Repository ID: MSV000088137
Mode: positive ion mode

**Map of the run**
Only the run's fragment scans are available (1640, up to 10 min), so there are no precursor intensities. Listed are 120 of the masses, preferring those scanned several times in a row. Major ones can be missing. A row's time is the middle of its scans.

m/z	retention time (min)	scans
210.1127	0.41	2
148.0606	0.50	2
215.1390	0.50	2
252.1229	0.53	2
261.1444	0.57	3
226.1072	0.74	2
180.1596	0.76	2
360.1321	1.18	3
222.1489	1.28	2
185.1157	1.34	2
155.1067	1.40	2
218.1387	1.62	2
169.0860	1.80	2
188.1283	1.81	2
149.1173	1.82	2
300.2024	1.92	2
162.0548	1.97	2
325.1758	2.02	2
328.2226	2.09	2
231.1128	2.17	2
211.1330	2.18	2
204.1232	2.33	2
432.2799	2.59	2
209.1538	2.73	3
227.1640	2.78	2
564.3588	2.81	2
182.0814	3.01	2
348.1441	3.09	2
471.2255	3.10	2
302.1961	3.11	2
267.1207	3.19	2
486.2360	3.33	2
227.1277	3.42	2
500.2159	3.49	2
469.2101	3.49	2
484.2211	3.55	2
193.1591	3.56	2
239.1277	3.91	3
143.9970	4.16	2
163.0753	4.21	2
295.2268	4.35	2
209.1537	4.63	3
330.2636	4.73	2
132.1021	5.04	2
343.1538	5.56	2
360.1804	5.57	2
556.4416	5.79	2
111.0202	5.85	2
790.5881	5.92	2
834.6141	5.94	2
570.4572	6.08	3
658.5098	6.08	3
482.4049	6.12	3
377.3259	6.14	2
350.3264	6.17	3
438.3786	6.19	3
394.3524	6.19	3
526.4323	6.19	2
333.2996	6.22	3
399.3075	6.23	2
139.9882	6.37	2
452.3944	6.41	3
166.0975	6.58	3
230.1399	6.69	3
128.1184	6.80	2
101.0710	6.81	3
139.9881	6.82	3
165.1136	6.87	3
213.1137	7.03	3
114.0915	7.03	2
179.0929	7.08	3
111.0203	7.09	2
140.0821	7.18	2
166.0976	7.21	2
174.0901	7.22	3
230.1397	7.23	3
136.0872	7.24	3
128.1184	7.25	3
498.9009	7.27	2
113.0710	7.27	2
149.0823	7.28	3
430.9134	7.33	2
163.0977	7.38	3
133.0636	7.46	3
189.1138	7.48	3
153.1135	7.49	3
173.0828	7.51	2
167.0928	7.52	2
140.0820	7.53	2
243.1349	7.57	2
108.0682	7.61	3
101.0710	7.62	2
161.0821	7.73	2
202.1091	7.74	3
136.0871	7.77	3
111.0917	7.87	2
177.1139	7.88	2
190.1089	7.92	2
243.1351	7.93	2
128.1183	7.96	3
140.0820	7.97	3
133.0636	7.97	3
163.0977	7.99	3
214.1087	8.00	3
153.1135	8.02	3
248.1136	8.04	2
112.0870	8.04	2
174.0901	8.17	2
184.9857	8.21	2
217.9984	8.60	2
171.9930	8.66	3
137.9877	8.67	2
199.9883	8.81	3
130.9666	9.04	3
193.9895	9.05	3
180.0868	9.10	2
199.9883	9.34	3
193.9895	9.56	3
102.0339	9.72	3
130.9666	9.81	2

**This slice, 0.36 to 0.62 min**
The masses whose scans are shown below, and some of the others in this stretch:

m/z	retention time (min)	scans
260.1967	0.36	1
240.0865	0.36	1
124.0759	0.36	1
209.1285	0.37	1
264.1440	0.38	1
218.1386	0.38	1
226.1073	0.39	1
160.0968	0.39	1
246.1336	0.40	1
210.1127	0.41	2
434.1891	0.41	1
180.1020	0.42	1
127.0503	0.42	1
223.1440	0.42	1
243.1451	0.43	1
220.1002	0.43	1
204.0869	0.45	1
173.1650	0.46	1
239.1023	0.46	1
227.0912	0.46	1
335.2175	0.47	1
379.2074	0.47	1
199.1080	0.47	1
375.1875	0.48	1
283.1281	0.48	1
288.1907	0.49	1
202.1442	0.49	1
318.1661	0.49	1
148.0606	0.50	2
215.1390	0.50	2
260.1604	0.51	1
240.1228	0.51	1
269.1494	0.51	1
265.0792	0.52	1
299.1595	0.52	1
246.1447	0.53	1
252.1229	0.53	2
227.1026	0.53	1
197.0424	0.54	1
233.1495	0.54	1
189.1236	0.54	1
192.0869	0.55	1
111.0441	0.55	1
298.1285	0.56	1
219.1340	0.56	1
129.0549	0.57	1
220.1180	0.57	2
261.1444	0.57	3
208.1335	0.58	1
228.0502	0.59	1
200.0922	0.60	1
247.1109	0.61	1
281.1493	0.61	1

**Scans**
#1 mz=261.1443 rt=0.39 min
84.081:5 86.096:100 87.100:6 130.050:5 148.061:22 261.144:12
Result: Leu-Glu, C11H20N2O5, [M+H]+, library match (level 2). SMILES CC(C)CC(N)C(=O)NC(CCC(=O)O)C(=O)O Stereochemistry is not determined. (Organic acids and derivatives / Carboxylic acids and derivatives).
Peaks: m/z 84.081 C5H10N+; m/z 86.096 C5H12N+; m/z 130.050 C5H8NO3+; m/z 148.061 C5H10NO4+; m/z 261.144 C11H21N2O5+ precursor

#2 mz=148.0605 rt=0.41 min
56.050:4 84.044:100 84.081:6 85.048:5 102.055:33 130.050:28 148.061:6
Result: glutamic acid, C5H9NO4, [M+H]+, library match (level 2). SMILES NC(CCC(=O)O)C(=O)O. Class: Carboxylic acids and derivatives.
Peaks: m/z 56.050 C3H6N+ (loss of C2H4O4); m/z 84.044 C4H6NO+ (loss of CH2O2 + H2O); m/z 102.055 C4H8NO2+ (loss of CH2O2); m/z 130.050 C5H8NO3+ (loss of H2O); m/z 148.061 C5H10NO4+ precursor

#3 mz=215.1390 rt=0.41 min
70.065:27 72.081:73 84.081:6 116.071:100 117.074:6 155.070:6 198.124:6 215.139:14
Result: Putatively Valylproline (C10H18N2O3, [M+H]+): CC(C)C(N)C(=O)N1CCCC1C(=O)O. Belongs to Organic acids and derivatives / Carboxylic acids and derivatives.
Peaks: m/z 70.065 C4H8N+ pyrrolinium (proline/pyrrolidine immonium); m/z 72.081 C4H10N+ valine immonium; m/z 84.081 C5H10N+; m/z 116.071 C5H10NO2+ from *N1CCCC1C(=O)O; m/z 215.139 C10H19N2O3+ precursor

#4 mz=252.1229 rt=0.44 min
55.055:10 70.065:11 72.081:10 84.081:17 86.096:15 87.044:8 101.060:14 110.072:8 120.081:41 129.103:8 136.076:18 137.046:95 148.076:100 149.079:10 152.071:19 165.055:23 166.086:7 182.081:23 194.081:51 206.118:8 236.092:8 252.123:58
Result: Ion C13H18NO4+, likely [M+H]+ of C13H17NO4; structure open. Estimated probability 0.96. Class: Carboxylic acids and derivatives.
Peaks: m/z 55.055 C4H7+; m/z 70.065 C4H8N+; m/z 72.081 C4H10N+; m/z 84.081 C5H10N+; m/z 86.096 C5H12N+; m/z 87.044 C4H7O2+; m/z 101.060 C5H9O2+; m/z 120.081 C8H10N+; m/z 136.076 C8H10NO+; m/z 148.076 C9H10NO+; m/z 152.071 C8H10NO2+; m/z 165.055 C9H9O3+ (loss of C4H9NO); m/z 166.086 C9H12NO2+ (loss of C4H6O2); m/z 182.081 C9H12NO3+ (loss of C4H6O); m/z 194.081 C10H12NO3+ (loss of C3H6O); m/z 206.118 C12H16NO2+ (loss of CH2O2); m/z 236.092 C12H14NO4+ (loss of CH4); m/z 252.123 C13H18NO4+ precursor
Structure candidates for C13H17NO4 [M+H]+, most likely first: N-(3-Oxobutyl)-tyrosine, CC(=O)CCNC(Cc1ccc(O)cc1)C(=O)O, p=0.15; Tyr-C4:0, CCCC(=O)NC(Cc1ccc(O)cc1)C(=O)O, p=0.05; not listed, p=0.80

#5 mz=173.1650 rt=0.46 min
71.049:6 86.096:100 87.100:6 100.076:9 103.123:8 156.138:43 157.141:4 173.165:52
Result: Ion C9H21N2O+, likely [M+H]+ of C9H20N2O; structure open. Estimated probability 0.99. Class: Carboximidic acids and derivatives.
Peaks: m/z 71.049 C4H7O+; m/z 86.096 C5H12N+ (loss of C4H9NO); m/z 100.076 C5H10NO+ (loss of C4H11N); m/z 103.123 C5H15N2+ (loss of C4H6O); m/z 156.138 C9H18NO+ (loss of NH3); m/z 173.165 C9H21N2O+ precursor
Structure candidates for C9H20N2O [M+H]+, most likely first: N-(5-aminopentyl)butanamide, CCCC(=O)NCCCCCN (in silico), p=0.11; N-(5-aminopentyl)-2-methylpropanamide, CC(C)C(=O)NCCCCCN, p=0.05; not listed, p=0.84

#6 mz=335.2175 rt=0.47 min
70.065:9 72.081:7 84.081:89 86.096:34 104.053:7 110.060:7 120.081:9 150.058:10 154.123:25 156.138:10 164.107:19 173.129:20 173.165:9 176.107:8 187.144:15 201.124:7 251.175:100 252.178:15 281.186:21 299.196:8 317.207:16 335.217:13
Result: Ion C15H31N2O6+, likely [M+H]+ of C15H30N2O6; structure open. Estimated probability 0.95.
Peaks: m/z 70.065 C4H8N+; m/z 72.081 C4H10N+; m/z 84.081 C5H10N+; m/z 86.096 C5H12N+; m/z 110.060 C6H8NO+; m/z 120.081 C8H10N+; m/z 154.123 C9H16NO+; m/z 156.138 C9H18NO+; m/z 164.107 C10H14NO+; m/z 173.129 C8H17N2O2+; m/z 173.165 C9H21N2O+; m/z 176.107 C11H14NO+; m/z 187.144 C9H19N2O2+; m/z 201.124 C9H17N2O3+; m/z 251.175 C14H23N2O2+; m/z 281.186 C15H25N2O3+ (loss of 3 H2O); m/z 299.196 C15H27N2O4+ (loss of 2 H2O); m/z 317.207 C15H29N2O5+ (loss of H2O); m/z 335.217 C15H31N2O6+ precursor
Structure candidates for C15H30N2O6 [M+H]+, most likely first: CCCC(=O)NCCCCCNCC(=O)C(O)C(O)C(O)CO (in silico), p=0.11; not listed, p=0.89

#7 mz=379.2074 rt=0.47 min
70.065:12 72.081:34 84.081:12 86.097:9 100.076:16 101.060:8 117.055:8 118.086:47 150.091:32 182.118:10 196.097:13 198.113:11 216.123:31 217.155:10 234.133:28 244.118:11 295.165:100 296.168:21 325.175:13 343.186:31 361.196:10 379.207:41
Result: Ion C16H31N2O8+, likely [M+H]+ of C16H30N2O8; structure open. Estimated probability 0.99. Class: Carboxylic acids and derivatives.
Peaks: m/z 70.065 C4H8N+; m/z 72.081 C4H10N+; m/z 84.081 C5H10N+; m/z 86.097 C5H12N+; m/z 100.076 C5H10NO+; m/z 101.060 C5H9O2+; m/z 117.055 C5H9O3+; m/z 118.086 C5H12NO2+; m/z 150.091 C9H12NO+; m/z 182.118 C10H16NO2+; m/z 196.097 C10H14NO3+; m/z 198.113 C10H16NO3+; m/z 216.123 C10H18NO4+; m/z 217.155 C10H21N2O3+; m/z 234.133 C10H20NO5+; m/z 244.118 C11H18NO5+; m/z 295.165 C15H23N2O4+; m/z 325.175 C16H25N2O5+ (loss of 3 H2O); m/z 343.186 C16H27N2O6+ (loss of 2 H2O); m/z 361.196 C16H29N2O7+ (loss of H2O); m/z 379.207 C16H31N2O8+ precursor
Structure candidates for C16H30N2O8 [M+H]+, most likely first: CC(C)C(NC(=O)C(NCC(=O)C(O)C(O)C(O)CO)C(C)C)C(=O)O (in silico), p=0.11; not listed, p=0.89

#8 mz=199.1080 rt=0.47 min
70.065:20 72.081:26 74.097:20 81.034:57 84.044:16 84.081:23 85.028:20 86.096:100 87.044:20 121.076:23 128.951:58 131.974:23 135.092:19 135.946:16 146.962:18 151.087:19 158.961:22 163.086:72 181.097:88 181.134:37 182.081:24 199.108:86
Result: Tentative composition C9H15N2O3+. Estimated probability 0.53.
Peaks: m/z 70.065 C4H8N+; m/z 72.081 C4H10N+; m/z 74.097 C4H12N+; m/z 81.034 C5H5O+; m/z 84.044 C4H6NO+; m/z 84.081 C5H10N+; m/z 85.028 C4H5O2+; m/z 86.096 C5H12N+; m/z 87.044 C4H7O2+; m/z 121.076 C7H9N2+ (loss of C2H6O3); m/z 135.092 C8H11N2+ (loss of CH2O2 + H2O); m/z 151.087 C8H11N2O+ (loss of CH4O2); m/z 163.086 C9H11N2O+ (loss of 2 H2O); m/z 181.097 C9H13N2O2+ (loss of H2O); m/z 182.081 C9H12NO3+ (loss of NH3); m/z 199.108 C9H15N2O3+ precursor

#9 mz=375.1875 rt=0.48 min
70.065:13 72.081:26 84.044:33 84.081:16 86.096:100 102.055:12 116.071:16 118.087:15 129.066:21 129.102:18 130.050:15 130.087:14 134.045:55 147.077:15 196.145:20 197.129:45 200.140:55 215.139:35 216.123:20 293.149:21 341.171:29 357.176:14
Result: [M+H]+ of C15H26N4O7; a weak lead is Leu-Asp-Gln, CC(C)CC(N)C(=O)NC(CC(=O)O)C(=O)NC(CCC(N)=O)C(=O)O or something close to it. Estimated probability 0.52.
Peaks: m/z 70.065 C4H8N+; m/z 72.081 C4H10N+; m/z 84.044 C4H6NO+; m/z 84.081 C5H10N+; m/z 86.096 C5H12N+; m/z 102.055 C4H8NO2+; m/z 116.071 C5H10NO2+; m/z 118.087 C5H12NO2+; m/z 129.066 C5H9N2O2+; m/z 129.102 C6H13N2O+; m/z 130.050 C5H8NO3+; m/z 130.087 C6H12NO2+; m/z 134.045 C4H8NO4+; m/z 147.077 C5H11N2O3+; m/z 196.145 C10H18N3O+; m/z 197.129 C10H17N2O2+; m/z 200.140 C9H18N3O2+; m/z 215.139 C10H19N2O3+; m/z 216.123 C10H18NO4+; m/z 357.176 C15H25N4O6+ (loss of H2O)

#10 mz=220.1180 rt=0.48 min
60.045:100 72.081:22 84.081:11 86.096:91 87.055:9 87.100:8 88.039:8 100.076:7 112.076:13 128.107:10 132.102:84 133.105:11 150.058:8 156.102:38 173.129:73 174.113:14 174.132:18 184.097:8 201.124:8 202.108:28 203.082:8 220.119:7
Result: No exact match. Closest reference: Ser-Ile, CCC(C)C(NC(=O)C(N)CO)C(=O)O ([M+H]+ 219.1339), shifted by +0.9840 (+O -HN). That gives C9H17NO5 ([M+H]+). Reads as NH replaced by O (such as amide to acid). Treat the relationship as a lead only.
Peaks: m/z 60.045 C2H6NO+; m/z 72.081 C4H10N+; m/z 84.081 C5H10N+; m/z 86.096 C5H12N+; m/z 88.039 C3H6NO2+; m/z 100.076 C5H10NO+; m/z 128.107 C7H14NO+ (loss of C2H4O4); m/z 132.102 C6H14NO2+ (loss of C3H4O3); m/z 156.102 C8H14NO2+ (loss of CH2O2 + H2O); m/z 174.113 C8H16NO3+ (loss of CH2O2); m/z 202.108 C9H16NO4+ (loss of H2O); m/z 220.119 C9H18NO5+ precursor

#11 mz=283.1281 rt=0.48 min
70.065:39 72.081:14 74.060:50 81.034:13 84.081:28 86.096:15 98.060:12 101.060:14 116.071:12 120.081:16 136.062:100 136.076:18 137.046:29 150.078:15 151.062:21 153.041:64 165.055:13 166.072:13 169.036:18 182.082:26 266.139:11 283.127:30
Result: The ion is C13H19N2O5+. Estimated probability 0.98. Class: Carboxylic acids and derivatives.
Peaks: m/z 70.065 C4H8N+; m/z 72.081 C4H10N+; m/z 74.060 C3H8NO+; m/z 81.034 C5H5O+; m/z 84.081 C5H10N+; m/z 86.096 C5H12N+; m/z 98.060 C5H8NO+; m/z 101.060 C5H9O2+; m/z 116.071 C5H10NO2+; m/z 120.081 C8H10N+; m/z 136.076 C8H10NO+; m/z 165.055 C9H9O3+; m/z 182.082 C9H12NO3+; m/z 283.127 C13H19N2O5+ precursor

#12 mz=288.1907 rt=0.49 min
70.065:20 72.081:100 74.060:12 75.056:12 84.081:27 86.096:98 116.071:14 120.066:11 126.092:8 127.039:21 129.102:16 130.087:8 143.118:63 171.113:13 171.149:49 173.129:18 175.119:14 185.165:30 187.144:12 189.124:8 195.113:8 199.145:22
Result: Ion C13H26N3O4+, likely [M+H]+ of C13H25N3O4; structure open. Estimated probability 0.98.
Peaks: m/z 70.065 C4H8N+; m/z 72.081 C4H10N+; m/z 74.060 C3H8NO+; m/z 75.056 C2H7N2O+; m/z 84.081 C5H10N+; m/z 86.096 C5H12N+; m/z 116.071 C5H10NO2+; m/z 120.066 C4H10NO3+; m/z 126.092 C7H12NO+; m/z 127.039 C6H7O3+; m/z 129.102 C6H13N2O+; m/z 130.087 C6H12NO2+; m/z 143.118 C7H15N2O+; m/z 171.113 C8H15N2O2+; m/z 171.149 C9H19N2O+; m/z 173.129 C8H17N2O2+; m/z 185.165 C10H21N2O+; m/z 187.144 C9H19N2O2+; m/z 189.124 C8H17N2O3+ (loss of C5H9NO); m/z 195.113 C10H15N2O2+; m/z 199.145 C10H19N2O2+ (loss of C3H7NO2)

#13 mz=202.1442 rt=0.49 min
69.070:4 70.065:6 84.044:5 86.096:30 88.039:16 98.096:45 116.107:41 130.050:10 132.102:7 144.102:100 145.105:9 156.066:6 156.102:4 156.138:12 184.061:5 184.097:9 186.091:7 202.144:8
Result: Ion C10H20NO3+, likely [M+H]+ of C10H19NO3; structure open. Estimated probability 0.98. Class: Carboxylic acids and derivatives.
Peaks: m/z 69.070 C5H9+; m/z 70.065 C4H8N+; m/z 84.044 C4H6NO+; m/z 86.096 C5H12N+; m/z 88.039 C3H6NO2+; m/z 98.096 C6H12N+; m/z 116.107 C6H14NO+ (loss of C4H6O2); m/z 130.050 C5H8NO3+ (loss of C5H12); m/z 132.102 C6H14NO2+ (loss of C4H6O); m/z 144.102 C7H14NO2+ (loss of C3H6O); m/z 156.102 C8H14NO2+ (loss of C2H6O); m/z 156.138 C9H18NO+ (loss of CH2O2); m/z 202.144 C10H20NO3+ precursor
Structure candidates for C10H19NO3 [M+H]+, most likely first: CCC(C)C(NCCC(C)=O)C(=O)O (in silico), p=0.05; CC(=O)CC(C)NC(C(=O)O)C(C)C, p=0.05; CC(=O)CCNC(CC(C)C)C(=O)O (in silico), p=0.04; not listed, p=0.86

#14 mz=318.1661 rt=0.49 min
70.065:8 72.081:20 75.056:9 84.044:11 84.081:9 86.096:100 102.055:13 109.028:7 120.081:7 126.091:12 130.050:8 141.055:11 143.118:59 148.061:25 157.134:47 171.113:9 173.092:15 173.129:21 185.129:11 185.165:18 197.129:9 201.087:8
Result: Ion C13H24N3O6+, likely [M+H]+ of C13H23N3O6; structure open. Estimated probability 0.98. Class: Polypeptides.
Peaks: m/z 70.065 C4H8N+; m/z 72.081 C4H10N+; m/z 75.056 C2H7N2O+; m/z 84.044 C4H6NO+; m/z 84.081 C5H10N+; m/z 86.096 C5H12N+; m/z 102.055 C4H8NO2+; m/z 109.028 C6H5O2+; m/z 120.081 C8H10N+; m/z 126.091 C7H12NO+; m/z 130.050 C5H8NO3+; m/z 141.055 C7H9O3+; m/z 143.118 C7H15N2O+; m/z 148.061 C5H10NO4+; m/z 157.134 C8H17N2O+; m/z 171.113 C8H15N2O2+; m/z 173.092 C7H13N2O3+; m/z 173.129 C8H17N2O2+; m/z 185.129 C9H17N2O2+; m/z 185.165 C10H21N2O+; m/z 197.129 C10H17N2O2+; m/z 201.087 C8H13N2O4+

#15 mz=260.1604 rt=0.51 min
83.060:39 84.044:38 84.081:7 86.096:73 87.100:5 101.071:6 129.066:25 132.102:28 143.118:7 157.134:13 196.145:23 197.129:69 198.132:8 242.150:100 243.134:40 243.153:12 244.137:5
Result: Ion C11H22N3O4+, likely [M+H]+ of C11H21N3O4; structure open. Estimated probability 1.00. Class: Carboxylic acids and derivatives.
Peaks: m/z 83.060 C4H7N2+; m/z 84.044 C4H6NO+; m/z 84.081 C5H10N+; m/z 86.096 C5H12N+; m/z 101.071 C4H9N2O+; m/z 129.066 C5H9N2O2+; m/z 132.102 C6H14NO2+; m/z 143.118 C7H15N2O+; m/z 157.134 C8H17N2O+; m/z 196.145 C10H18N3O+ (loss of CH2O2 + H2O); m/z 197.129 C10H17N2O2+ (loss of CH5NO2); m/z 242.150 C11H20N3O3+ (loss of H2O); m/z 243.134 C11H19N2O4+ (loss of NH3)
Structure candidates for C11H21N3O4 [M+H]+, most likely first: Gln-Ile, CCC(C)C(NC(=O)C(N)CCC(N)=O)C(=O)O, p=0.10; Gln-Leu, CC(C)CC(NC(=O)C(N)CCC(N)=O)C(=O)O, p=0.06; not listed, p=0.84

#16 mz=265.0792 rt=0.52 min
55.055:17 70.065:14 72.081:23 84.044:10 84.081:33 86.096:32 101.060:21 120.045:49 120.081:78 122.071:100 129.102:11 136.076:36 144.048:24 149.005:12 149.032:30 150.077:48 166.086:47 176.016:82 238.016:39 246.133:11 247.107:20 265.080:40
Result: Ion C10H14N2NaO5+, likely [M+Na]+ of C10H14N2O5; structure open. Estimated probability 0.74.
Peaks: m/z 55.055 C4H7+; m/z 70.065 C4H8N+; m/z 72.081 C4H10N+; m/z 84.044 C4H6NO+; m/z 84.081 C5H10N+; m/z 86.096 C5H12N+; m/z 101.060 C5H9O2+; m/z 120.045 C7H6NO+; m/z 120.081 C8H10N+; m/z 129.102 C6H13N2O+; m/z 136.076 C8H10NO+; m/z 149.032 C5H6N2NaO2+; m/z 166.086 C9H12NO2+ (loss of CH2NNaO3); m/z 265.080 C10H14N2NaO5+ precursor
Structure candidates for C10H14N2O5 [M+Na]+, most likely first: Thymidine, Cc1cn(C2CC(O)C(CO)O2)c(=O)[nH]c1=O, p=0.27; not listed, p=0.73

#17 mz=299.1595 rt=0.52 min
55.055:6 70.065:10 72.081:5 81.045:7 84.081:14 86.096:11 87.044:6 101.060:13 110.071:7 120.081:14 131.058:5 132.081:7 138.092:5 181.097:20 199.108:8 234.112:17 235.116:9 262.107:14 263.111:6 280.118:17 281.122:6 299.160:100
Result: Tentative composition C14H23N2O5+. This ion alone may not settle the call. Estimated probability 0.76.
Peaks: m/z 55.055 C4H7+; m/z 70.065 C4H8N+; m/z 72.081 C4H10N+; m/z 81.045 C4H5N2+; m/z 84.081 C5H10N+; m/z 86.096 C5H12N+; m/z 87.044 C4H7O2+; m/z 101.060 C5H9O2+; m/z 120.081 C8H10N+; m/z 132.081 C9H10N+; m/z 138.092 C8H12NO+; m/z 181.097 C9H13N2O2+; m/z 199.108 C9H15N2O3+; m/z 234.112 C13H16NO3+; m/z 299.160 C14H23N2O5+ precursor

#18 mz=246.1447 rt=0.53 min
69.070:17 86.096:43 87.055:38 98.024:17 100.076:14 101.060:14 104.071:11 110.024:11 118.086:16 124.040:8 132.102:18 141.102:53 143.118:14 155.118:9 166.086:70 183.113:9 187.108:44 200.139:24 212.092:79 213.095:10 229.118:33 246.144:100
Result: Ion C10H20N3O4+, likely [M+H]+ of C10H19N3O4; structure open. Estimated probability 0.97. Class: Carboxylic acids and derivatives.
Peaks: m/z 69.070 C5H9+; m/z 86.096 C5H12N+; m/z 87.055 C3H7N2O+; m/z 98.024 C4H4NO2+; m/z 100.076 C5H10NO+; m/z 101.060 C5H9O2+; m/z 104.071 C4H10NO2+; m/z 110.024 C5H4NO2+; m/z 118.086 C5H12NO2+; m/z 124.040 C6H6NO2+; m/z 132.102 C6H14NO2+; m/z 141.102 C7H13N2O+; m/z 143.118 C7H15N2O+; m/z 155.118 C8H15N2O+ (loss of C2H5NO3); m/z 166.086 C9H12NO2+; m/z 183.113 C9H15N2O2+ (loss of CH5NO2); m/z 187.108 C8H15N2O3+ (loss of C2H5NO); m/z 200.139 C9H18N3O2+ (loss of CH2O2); m/z 229.118 C10H17N2O4+ (loss of NH3); m/z 246.144 C10H20N3O4+ precursor
Structure candidates for C10H19N3O4 [M+H]+, most likely first: Asparaginyl-Isoleucine, CCC(C)C(NC(=O)C(N)CC(N)=O)C(=O)O, p=0.18; Asn-Leu, CC(C)CC(NC(=O)C(N)CC(N)=O)C(=O)O, p=0.04; not listed, p=0.78

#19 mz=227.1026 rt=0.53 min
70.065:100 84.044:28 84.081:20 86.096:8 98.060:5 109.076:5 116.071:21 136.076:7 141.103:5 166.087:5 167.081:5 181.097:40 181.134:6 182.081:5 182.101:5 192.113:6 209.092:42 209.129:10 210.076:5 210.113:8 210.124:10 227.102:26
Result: [M+H]+ of C10H14N2O4; probably Cyclo(Pro-Glu), O=C(O)CCC1NC(=O)C2CCCN2C1=O or a near isomer. Estimated probability 0.73. Class: Carboxylic acids and derivatives.
Peaks: m/z 70.065 C4H8N+; m/z 84.044 C4H6NO+; m/z 84.081 C5H10N+; m/z 86.096 C5H12N+; m/z 98.060 C5H8NO+; m/z 109.076 C6H9N2+; m/z 116.071 C5H10NO2+; m/z 136.076 C8H10NO+ (loss of C2H5NO3); m/z 141.103 C7H13N2O+ (loss of C3H2O3); m/z 166.087 C9H12NO2+ (loss of CH3NO2); m/z 167.081 C8H11N2O2+ (loss of C2H4O2); m/z 181.097 C9H13N2O2+ (loss of CH2O2); m/z 182.081 C9H12NO3+ (loss of CH3NO); m/z 209.092 C10H13N2O3+ (loss of H2O); m/z 210.076 C10H12NO4+ (loss of NH3); m/z 227.102 C10H15N2O4+ precursor

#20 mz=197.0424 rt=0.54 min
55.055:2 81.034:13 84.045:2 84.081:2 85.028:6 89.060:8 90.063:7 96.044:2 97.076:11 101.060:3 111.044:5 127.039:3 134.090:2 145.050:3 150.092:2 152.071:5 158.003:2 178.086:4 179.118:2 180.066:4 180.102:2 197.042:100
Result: By mass alone: 145.050 C6H9O4+, 127.039 C6H7O3+, 111.044 C6H7O2+, 101.060 C5H9O2+, 89.060 C4H9O2+, 85.028 C4H5O2+, 81.034 C5H5O+, 55.055 C4H7+. No formula scored well. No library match.

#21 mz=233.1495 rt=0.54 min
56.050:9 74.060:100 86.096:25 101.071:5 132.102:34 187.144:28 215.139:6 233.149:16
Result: Ion C10H21N2O4+, likely [M+H]+ of C10H20N2O4; structure open. Estimated probability 0.99. Class: Carboxylic acids and derivatives.
Peaks: m/z 56.050 C3H6N+; m/z 74.060 C3H8NO+; m/z 86.096 C5H12N+; m/z 101.071 C4H9N2O+; m/z 132.102 C6H14NO2+; m/z 187.144 C9H19N2O2+ (loss of CH2O2); m/z 215.139 C10H19N2O3+ (loss of H2O); m/z 233.149 C10H21N2O4+ precursor

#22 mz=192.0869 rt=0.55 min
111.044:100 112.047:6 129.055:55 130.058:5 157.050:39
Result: Ion C7H14NO5+, likely [M+NH4]+ of C7H10O5; structure open. Estimated probability 0.99.
Peaks: m/z 111.044 C6H7O2+; m/z 129.055 C6H9O3+ (loss of CH5NO2); m/z 157.050 C7H9O4+ (loss of H2O + NH3)
Structure candidates for C7H10O5 [M+NH4]+, most likely first: 4-oxoheptanedioic acid, O=C(O)CCC(=O)CCC(=O)O, p=0.34; 2-Oxoheptanedioic acid, O=C(O)CCCCC(=O)C(=O)O, p=0.05; not listed, p=0.61

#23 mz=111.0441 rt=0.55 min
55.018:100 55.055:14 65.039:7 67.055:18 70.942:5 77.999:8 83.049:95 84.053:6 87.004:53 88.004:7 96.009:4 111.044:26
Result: The ion is C6H7O2+. Estimated probability 1.00.
Peaks: m/z 55.018 C3H3O+ (loss of C3H4O); m/z 55.055 C4H7+ (loss of C2O2); m/z 65.039 C5H5+ (loss of CH2O2); m/z 67.055 C5H7+ (loss of CO2); m/z 83.049 C5H7O+ (loss of CO); m/z 111.044 C6H7O2+ precursor

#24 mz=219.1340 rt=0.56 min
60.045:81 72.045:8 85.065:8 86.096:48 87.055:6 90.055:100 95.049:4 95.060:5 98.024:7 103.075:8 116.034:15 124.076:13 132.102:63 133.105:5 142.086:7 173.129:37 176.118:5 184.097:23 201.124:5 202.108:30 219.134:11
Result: Ion C9H19N2O4+, likely [M+H]+ of C9H18N2O4; structure open. Estimated probability 0.95. Class: Carboxylic acids and derivatives.
Peaks: m/z 60.045 C2H6NO+; m/z 72.045 C3H6NO+; m/z 85.065 C5H9O+; m/z 86.096 C5H12N+; m/z 87.055 C3H7N2O+; m/z 90.055 C3H8NO2+; m/z 95.049 C6H7O+; m/z 95.060 C5H7N2+; m/z 98.024 C4H4NO2+; m/z 103.075 C5H11O2+; m/z 116.034 C4H6NO3+; m/z 124.076 C7H10NO+; m/z 132.102 C6H14NO2+ (loss of C3H5NO2); m/z 142.086 C7H12NO2+ (loss of C2H7NO2); m/z 173.129 C8H17N2O2+ (loss of CH2O2); m/z 184.097 C9H14NO3+ (loss of H2O + NH3); m/z 201.124 C9H17N2O3+ (loss of H2O); m/z 202.108 C9H16NO4+ (loss of NH3); m/z 219.134 C9H19N2O4+ precursor
Structure candidates for C9H18N2O4 [M+H]+, most likely first: Pantothenamide, CC(C)(CO)C(O)C(=O)NCCC(N)=O, p=0.47; CC(C)(CN)C(O)C(=O)NCCC(=O)O, p=0.04; not listed, p=0.49

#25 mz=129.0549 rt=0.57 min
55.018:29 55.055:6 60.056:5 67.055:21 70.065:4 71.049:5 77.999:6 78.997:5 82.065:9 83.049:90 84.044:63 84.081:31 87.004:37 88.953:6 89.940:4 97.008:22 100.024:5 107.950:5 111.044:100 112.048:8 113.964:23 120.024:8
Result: Losses from the precursor: H2O to 111.044, CH2O2 to 83.049. By mass alone: 111.044 C6H7O2+, 84.044 C4H6NO+, 83.049 C5H7O+, 67.055 C5H7+, 55.055 C4H7+, 55.018 C3H3O+. No formula scored well. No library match.

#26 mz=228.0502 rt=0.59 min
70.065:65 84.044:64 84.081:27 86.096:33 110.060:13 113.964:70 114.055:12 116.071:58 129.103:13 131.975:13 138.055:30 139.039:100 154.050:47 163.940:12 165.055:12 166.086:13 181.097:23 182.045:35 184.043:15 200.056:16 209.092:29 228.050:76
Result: Ion C9H10NO6+, likely [M+H]+ of C9H9NO6; structure open.

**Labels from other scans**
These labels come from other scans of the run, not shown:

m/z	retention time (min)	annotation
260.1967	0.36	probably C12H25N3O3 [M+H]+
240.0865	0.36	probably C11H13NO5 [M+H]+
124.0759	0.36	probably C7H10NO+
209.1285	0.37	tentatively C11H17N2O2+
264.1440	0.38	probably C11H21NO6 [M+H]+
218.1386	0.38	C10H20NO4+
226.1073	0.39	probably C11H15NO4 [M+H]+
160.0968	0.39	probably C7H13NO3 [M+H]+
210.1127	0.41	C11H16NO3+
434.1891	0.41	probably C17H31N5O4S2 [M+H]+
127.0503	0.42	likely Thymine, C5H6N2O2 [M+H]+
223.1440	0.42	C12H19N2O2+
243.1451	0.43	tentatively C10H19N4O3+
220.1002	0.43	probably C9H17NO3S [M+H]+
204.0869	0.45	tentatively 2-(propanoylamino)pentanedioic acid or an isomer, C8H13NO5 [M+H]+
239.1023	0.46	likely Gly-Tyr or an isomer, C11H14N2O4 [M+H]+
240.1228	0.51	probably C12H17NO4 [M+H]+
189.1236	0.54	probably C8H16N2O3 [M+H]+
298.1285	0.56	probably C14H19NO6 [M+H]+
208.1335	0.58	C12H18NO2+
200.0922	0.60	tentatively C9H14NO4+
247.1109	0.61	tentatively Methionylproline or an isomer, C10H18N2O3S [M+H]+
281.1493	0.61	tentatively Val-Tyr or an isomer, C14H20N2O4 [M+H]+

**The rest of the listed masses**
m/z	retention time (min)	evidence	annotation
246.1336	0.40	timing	probably [M+H-H2O]+ of the molecule that gives 264.1440 (C11H21NO6)
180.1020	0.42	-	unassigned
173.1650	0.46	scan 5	probably C9H20N2O [M+H]+
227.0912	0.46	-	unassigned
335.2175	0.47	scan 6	probably C15H30N2O6 [M+H]+
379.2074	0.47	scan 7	probably C16H30N2O8 [M+H]+
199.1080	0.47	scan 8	tentatively C9H15N2O3+
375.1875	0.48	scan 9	tentatively Leu-Asp-Gln or an isomer, C15H26N4O7 [M+H]+
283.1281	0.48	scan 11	C13H19N2O5+
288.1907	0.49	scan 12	probably C13H25N3O4 [M+H]+
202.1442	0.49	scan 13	probably C10H19NO3 [M+H]+
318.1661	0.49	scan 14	probably C13H23N3O6 [M+H]+
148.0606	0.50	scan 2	putatively glutamic acid, C5H9NO4 [M+H]+
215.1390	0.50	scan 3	putatively Valylproline, C10H18N2O3 [M+H]+
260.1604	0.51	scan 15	probably C11H21N3O4 [M+H]+
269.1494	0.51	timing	probably [M+NH4]+ of the molecule that gives 252.1229 (C13H17NO4)
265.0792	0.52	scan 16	probably C10H14N2O5 [M+Na]+
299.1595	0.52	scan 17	tentatively C14H23N2O5+
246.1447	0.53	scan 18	probably C10H19N3O4 [M+H]+
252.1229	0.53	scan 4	probably C13H17NO4 [M+H]+
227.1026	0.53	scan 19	likely Cyclo(Pro-Glu) or an isomer, C10H14N2O4 [M+H]+
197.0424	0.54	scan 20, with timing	probably [M+Na]+ of the molecule that gives 192.0869 (C7H10O5)
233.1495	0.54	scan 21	probably C10H20N2O4 [M+H]+
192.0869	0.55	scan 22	probably C7H10O5 [M+NH4]+
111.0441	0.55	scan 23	C6H7O2+
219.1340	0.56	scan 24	probably C9H18N2O4 [M+H]+
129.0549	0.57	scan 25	unassigned
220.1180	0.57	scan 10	probably C9H17NO5 [M+H]+
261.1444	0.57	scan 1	putatively Leu-Glu or an isomer, C11H20N2O5 [M+H]+
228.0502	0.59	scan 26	probably C9H9NO6 [M+H]+

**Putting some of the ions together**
- At 0.38 min, 2 masses probably come from one molecule, C11H21NO6: 264.1440 [M+H]+ and 246.1336 [M+H-H2O]+.
- At 0.53 min, 2 masses probably come from one molecule, C13H17NO4: 252.1229 [M+H]+ and 269.1494 [M+NH4]+.
- At 0.55 min, 2 masses probably come from one molecule, C7H10O5: 192.0869 [M+NH4]+ and 197.0424 [M+Na]+.